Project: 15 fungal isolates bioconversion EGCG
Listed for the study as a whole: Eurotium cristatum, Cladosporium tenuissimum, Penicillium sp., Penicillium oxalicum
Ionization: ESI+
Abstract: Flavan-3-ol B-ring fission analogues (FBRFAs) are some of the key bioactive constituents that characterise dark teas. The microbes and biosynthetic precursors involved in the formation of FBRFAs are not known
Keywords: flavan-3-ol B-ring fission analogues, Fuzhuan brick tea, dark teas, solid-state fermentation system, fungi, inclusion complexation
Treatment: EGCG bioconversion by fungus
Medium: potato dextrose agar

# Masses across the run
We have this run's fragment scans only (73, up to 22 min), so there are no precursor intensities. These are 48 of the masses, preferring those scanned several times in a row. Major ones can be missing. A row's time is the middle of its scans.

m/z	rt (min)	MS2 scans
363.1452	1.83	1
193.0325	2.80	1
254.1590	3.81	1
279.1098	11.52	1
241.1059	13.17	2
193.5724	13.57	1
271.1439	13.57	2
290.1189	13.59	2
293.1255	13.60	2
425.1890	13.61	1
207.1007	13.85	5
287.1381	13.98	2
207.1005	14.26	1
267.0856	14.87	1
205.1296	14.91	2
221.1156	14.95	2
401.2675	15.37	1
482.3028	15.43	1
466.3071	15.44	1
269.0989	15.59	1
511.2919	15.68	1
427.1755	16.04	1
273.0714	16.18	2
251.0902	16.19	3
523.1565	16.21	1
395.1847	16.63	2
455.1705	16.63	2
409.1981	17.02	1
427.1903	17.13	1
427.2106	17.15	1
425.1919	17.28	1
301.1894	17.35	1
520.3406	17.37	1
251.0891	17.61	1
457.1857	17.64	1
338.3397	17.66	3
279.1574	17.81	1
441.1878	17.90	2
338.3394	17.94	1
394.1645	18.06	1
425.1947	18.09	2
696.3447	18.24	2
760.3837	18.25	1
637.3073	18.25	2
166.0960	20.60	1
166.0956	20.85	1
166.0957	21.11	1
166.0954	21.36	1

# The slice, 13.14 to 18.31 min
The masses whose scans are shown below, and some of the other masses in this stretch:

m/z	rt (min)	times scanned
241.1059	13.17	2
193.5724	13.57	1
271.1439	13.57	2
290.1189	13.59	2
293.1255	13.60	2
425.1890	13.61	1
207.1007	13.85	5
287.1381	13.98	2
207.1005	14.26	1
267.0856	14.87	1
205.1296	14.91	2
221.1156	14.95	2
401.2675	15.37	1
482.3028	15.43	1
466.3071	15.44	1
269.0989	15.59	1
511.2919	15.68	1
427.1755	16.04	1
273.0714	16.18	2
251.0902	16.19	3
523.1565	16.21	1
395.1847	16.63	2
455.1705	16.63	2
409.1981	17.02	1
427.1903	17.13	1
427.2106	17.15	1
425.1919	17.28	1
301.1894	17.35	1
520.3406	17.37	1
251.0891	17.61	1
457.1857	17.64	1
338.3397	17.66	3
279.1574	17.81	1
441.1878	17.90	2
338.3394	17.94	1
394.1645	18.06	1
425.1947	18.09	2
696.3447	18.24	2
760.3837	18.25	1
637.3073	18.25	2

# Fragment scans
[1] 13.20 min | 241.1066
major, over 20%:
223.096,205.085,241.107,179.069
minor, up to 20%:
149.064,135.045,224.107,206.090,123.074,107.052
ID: Ion C12H17O5+, likely [M+H]+ of C12H16O5; structure open. This scan alone may not settle the call.
Fragment ions:
135.045 C8H7O2+
179.069 C10H11O3+ (C2H6O2 lost)
205.085 C12H13O3+ (2 H2O lost)
223.096 C12H15O4+ (H2O lost)
241.107 C12H17O5+ precursor
Chance of each structure for C12H16O5 [M+H]+:
0.09 CMPF, CCCc1oc(CCC(=O)O)c(C(=O)O)c1C
0.08 phenol A acid, Cc1c(C(C)C(C)O)cc(O)c(C(=O)O)c1O
0.05 2,5-dipropylfuran-3,4-dicarboxylic acid, CCCc1oc(CCC)c(C(=O)O)c1C(=O)O
0.78 something else

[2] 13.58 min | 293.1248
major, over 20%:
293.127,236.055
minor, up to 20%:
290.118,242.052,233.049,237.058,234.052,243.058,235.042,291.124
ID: [M+Na]+ of C16H18N2O2, probably Quinolactacin A, CCC(C)C1N=C(O)c2c1n(C)c1ccccc1c2=O. Class: Quinolines and derivatives. Another ion of the same compound would help confirm this.
Fragment ions:
234.052 C13H9NNaO2+ (C3H9N lost)
293.127 C16H18N2NaO2+ precursor

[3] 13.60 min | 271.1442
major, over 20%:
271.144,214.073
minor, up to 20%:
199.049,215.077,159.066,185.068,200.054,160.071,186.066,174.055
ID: Elutes with scan 2, and the two masses fit one molecule, C16H18N2O2, as [M+Na]+ there and [M+H]+ here. Putatively Quinolactacin A (C16H18N2O2, [M+H]+): CCC(C)C1NC(=O)c2c1n(C)c1ccccc1c2=O. Class: Quinolines and derivatives.
Fragment ions:
174.055 C10H8NO2+ (C6H11N lost)
199.049 C11H7N2O2+ (C5H12 lost)
271.144 C16H19N2O2+ precursor

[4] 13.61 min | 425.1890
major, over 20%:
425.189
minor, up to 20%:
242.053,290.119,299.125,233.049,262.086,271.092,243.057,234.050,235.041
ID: Tentative formulas, best first: C24H29N2O3S+, score 0.25. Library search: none.

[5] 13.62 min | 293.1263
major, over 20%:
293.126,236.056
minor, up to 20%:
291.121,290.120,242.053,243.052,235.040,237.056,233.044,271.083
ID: Composition C16H18N2NaO2+; not identified further. Another ion of the same compound would help confirm this.

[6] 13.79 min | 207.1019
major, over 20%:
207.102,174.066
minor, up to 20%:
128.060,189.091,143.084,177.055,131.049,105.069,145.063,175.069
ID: Neutral losses: H2O to 189.091. No formula scored well. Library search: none.

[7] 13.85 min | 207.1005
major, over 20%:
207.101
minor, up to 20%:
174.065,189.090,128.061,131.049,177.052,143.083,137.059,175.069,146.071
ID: Neutral losses: H2O to 189.090, CH2O2 + H2O to 143.083. No formula scored well. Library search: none.

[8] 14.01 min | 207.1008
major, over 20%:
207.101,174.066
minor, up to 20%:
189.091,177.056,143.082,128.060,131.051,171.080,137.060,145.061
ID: Neutral losses: H2O to 189.091, 2 H2O to 171.080. No formula scored well. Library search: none.

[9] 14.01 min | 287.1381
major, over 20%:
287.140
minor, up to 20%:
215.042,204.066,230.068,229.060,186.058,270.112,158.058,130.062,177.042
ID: Ion C16H19N2O3+, likely [M+H]+ of C16H18N2O3; structure open.
Fragment ions:
204.066 C11H10NO3+ (C5H9N lost)
229.060 C12H9N2O3+ (C4H10 lost)
270.112 C16H16NO3+ (NH3 lost)
287.140 C16H19N2O3+ precursor
Chance of each structure for C16H18N2O3 [M+H]+:
0.09 Quinolactacin C, CCC(C)C1(O)NC(=O)c2c1n(C)c1ccccc1c2=O
0.05 Quinolactacin D1/D2, CC(C)CC1(O)NC(=O)c2c1n(C)c1ccccc1c2=O
0.86 something else

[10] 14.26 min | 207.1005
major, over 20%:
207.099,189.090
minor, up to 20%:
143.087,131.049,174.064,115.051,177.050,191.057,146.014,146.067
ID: Neutral losses: H2O to 189.090. No formula scored well. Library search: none.

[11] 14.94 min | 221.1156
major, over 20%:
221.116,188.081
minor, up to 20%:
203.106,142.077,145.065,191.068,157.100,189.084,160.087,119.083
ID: Tentative composition C13H17O3+. The call may need more than this one scan.

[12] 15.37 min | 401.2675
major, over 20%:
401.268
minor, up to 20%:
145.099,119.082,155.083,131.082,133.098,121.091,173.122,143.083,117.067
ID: Tentative composition C25H37O4+.

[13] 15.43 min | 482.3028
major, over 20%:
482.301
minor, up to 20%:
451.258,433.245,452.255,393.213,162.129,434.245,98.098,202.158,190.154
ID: Tentative composition C28H40N3O4+.
Fragment ions:
98.098 C6H12N+
162.129 C11H16N+
190.154 C8H20N3O2+
202.158 C14H20N+
434.245 C26H32N3O3+
451.258 C27H35N2O4+ (CH5N lost)
452.255 C26H34N3O4+ (C2H6 lost)
482.301 C28H40N3O4+ precursor
Chance of each structure for C28H39N3O4 [M+H]+:
0.34 Citrinadin B, CNC12CN3C(C)CCCC3CC1(O)C(C)(C)C1(C2)C(=O)Nc2c(C(=O)C3OC3(C)C)cccc21
0.66 something else

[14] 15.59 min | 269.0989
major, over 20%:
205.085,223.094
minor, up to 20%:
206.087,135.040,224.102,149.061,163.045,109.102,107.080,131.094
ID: Neutral losses: CH2O2 to 223.094, CH2O2 + H2O to 205.085. Fragments with one fitting formula: 109.102 C8H13+. No formula scored well. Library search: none.

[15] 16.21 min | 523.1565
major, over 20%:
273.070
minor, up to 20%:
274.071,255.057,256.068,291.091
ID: Tentative formulas, best first: C23H27N2O12+, score 0.21. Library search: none.

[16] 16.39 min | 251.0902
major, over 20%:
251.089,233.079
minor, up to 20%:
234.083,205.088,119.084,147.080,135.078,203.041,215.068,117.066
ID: Neutral losses: H2O to 233.079. No formula scored well. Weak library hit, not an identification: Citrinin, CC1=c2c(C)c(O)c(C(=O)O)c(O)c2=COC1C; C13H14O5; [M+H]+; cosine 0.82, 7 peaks.

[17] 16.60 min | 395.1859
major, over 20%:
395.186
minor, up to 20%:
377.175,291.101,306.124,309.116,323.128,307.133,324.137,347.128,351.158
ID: Tentative composition C24H27O5+.
Fragment ions:
291.101 C19H15O3+
307.133 C20H19O3+ (C4H8O2 lost)
323.128 C20H19O4+ (C4H8O lost)
347.128 C22H19O4+
351.158 C22H23O4+ (C2H4O lost)
377.175 C24H25O4+ (H2O lost)
395.186 C24H27O5+ precursor

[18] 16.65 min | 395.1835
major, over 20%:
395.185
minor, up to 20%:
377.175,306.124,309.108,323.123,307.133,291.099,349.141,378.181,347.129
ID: Neutral losses: H2O to 377.175, C2H6O to 349.141. No formula scored well. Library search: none.

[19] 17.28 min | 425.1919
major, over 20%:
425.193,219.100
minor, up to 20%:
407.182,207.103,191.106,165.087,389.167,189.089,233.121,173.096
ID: Neutral losses: H2O to 407.182. No formula scored well. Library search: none.

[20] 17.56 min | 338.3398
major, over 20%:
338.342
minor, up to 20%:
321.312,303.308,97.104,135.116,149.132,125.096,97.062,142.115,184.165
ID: Tentative composition C22H44NO+.
Fragment ions:
125.096 C8H13O+
135.116 C10H15+
149.132 C11H17+
303.308 C22H39+ (H2O + NH3 lost)
321.312 C22H41O+ (NH3 lost)
338.342 C22H44NO+ precursor

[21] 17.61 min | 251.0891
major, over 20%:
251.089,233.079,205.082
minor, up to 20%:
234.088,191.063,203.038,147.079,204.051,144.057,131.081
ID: Neutral losses: H2O to 233.079, CH2O2 to 205.082. Tentative formulas, best first: C11H16NaO5+, score 0.11. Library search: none.

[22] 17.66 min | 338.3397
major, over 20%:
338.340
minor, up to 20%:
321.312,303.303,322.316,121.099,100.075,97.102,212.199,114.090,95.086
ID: Tentative composition C22H44NO+.

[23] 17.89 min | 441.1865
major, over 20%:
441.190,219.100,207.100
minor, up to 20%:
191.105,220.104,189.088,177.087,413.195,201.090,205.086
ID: Ion C25H29O7+, likely [M+H]+ of C25H28O7; structure open.
Fragment ions:
191.105 C12H15O2+
201.090 C13H13O2+
205.086 C12H13O3+
207.100 C12H15O3+
219.100 C13H15O3+
413.195 C24H29O6+ (CO lost)
441.190 C25H29O7+ precursor
Chance of each structure for C25H28O7 [M+H]+:
0.18 Dicitrinone G, CC1=C2C(=COC(C)C2C)C(=O)C(Cc2c(O)c(C)c3c(c2O)C(=O)OC(C)C3C)=C1O
0.03 CC1=C2C(=COC(C)C2C)C(=O)C(CC2=C(O)C3(C)OC34C(=COC(C)C4C)C2=O)=C1O (in silico)
0.79 something else

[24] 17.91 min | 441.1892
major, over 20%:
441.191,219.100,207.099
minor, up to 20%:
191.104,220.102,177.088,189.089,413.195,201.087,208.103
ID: No formula scored well. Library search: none.

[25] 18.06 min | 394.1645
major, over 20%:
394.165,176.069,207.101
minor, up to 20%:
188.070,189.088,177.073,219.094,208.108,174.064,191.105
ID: [M+H]+ of C23H23NO5; best candidate, uncertain: CC1=C2C(=COC(C)C2C)C(=O)C(Cc2c(O)c3ccccc3n(C)c2=O)=C1O.
Fragment ions:
176.069 C10H10NO2+
188.070 C11H10NO2+
191.105 C12H15O2+
207.101 C12H15O3+
394.165 C23H24NO5+ precursor
Chance of each structure for C23H23NO5 [M+H]+:
0.50 CC1=C2C(=COC(C)C2C)C(=O)C(Cc2c(O)c3ccccc3n(C)c2=O)=C1O
0.50 something else

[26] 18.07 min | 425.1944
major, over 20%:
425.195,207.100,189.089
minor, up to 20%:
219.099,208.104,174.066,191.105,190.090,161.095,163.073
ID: No formula scored well. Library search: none.

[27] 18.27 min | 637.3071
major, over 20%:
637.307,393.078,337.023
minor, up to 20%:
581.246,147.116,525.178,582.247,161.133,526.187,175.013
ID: Tentative composition C23H46N6NaO13+.
Fragment ions:
161.133 C12H17+
393.078 C11H18N2NaO12+
525.178 C15H30N6NaO13+
581.246 C19H38N6NaO13+ (C4H8 lost)
637.307 C23H46N6NaO13+ precursor

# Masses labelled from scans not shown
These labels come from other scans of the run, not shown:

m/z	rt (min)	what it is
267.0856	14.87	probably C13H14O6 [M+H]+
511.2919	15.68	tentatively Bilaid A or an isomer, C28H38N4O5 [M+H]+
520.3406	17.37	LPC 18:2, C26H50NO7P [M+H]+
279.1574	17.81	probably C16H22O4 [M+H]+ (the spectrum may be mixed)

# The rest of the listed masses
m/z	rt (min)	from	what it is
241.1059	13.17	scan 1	probably C12H16O5 [M+H]+
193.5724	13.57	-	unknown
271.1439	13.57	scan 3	putatively Quinolactacin A, C16H18N2O2 [M+H]+
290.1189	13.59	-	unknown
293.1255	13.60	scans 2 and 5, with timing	probably [M+Na]+ of the molecule that gives 271.1439 (putatively Quinolactacin A)
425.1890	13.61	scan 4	unknown
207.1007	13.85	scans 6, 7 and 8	unknown
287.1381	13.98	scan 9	probably C16H18N2O3 [M+H]+
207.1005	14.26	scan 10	unknown
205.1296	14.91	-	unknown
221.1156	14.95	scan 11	tentatively C13H17O3+
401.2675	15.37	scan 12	tentatively C25H37O4+
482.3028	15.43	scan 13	tentatively C28H40N3O4+
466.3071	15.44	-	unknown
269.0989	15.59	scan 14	unknown
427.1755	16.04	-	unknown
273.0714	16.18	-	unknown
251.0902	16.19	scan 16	unknown
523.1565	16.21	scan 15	unknown
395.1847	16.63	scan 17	tentatively C24H27O5+
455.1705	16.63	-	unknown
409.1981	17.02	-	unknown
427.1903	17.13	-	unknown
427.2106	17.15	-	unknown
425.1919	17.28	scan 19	unknown
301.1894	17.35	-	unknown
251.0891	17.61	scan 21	unknown
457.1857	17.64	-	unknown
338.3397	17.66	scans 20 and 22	tentatively C22H44NO+
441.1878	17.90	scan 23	probably C25H28O7 [M+H]+
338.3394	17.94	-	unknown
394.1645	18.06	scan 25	tentatively CC1=C2C(=COC(C)C2C)C(=O)C(Cc2c(O)c3ccccc3n(C)c2=O)=C1O, C23H23NO5 [M+H]+
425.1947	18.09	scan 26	unknown
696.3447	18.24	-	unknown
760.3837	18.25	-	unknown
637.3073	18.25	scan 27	tentatively C23H46N6NaO13+

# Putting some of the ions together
- At 13.57 min, 2 masses probably come from one molecule, putatively Quinolactacin A (C16H18N2O2): 271.1439 [M+H]+ and 293.1255 [M+Na]+.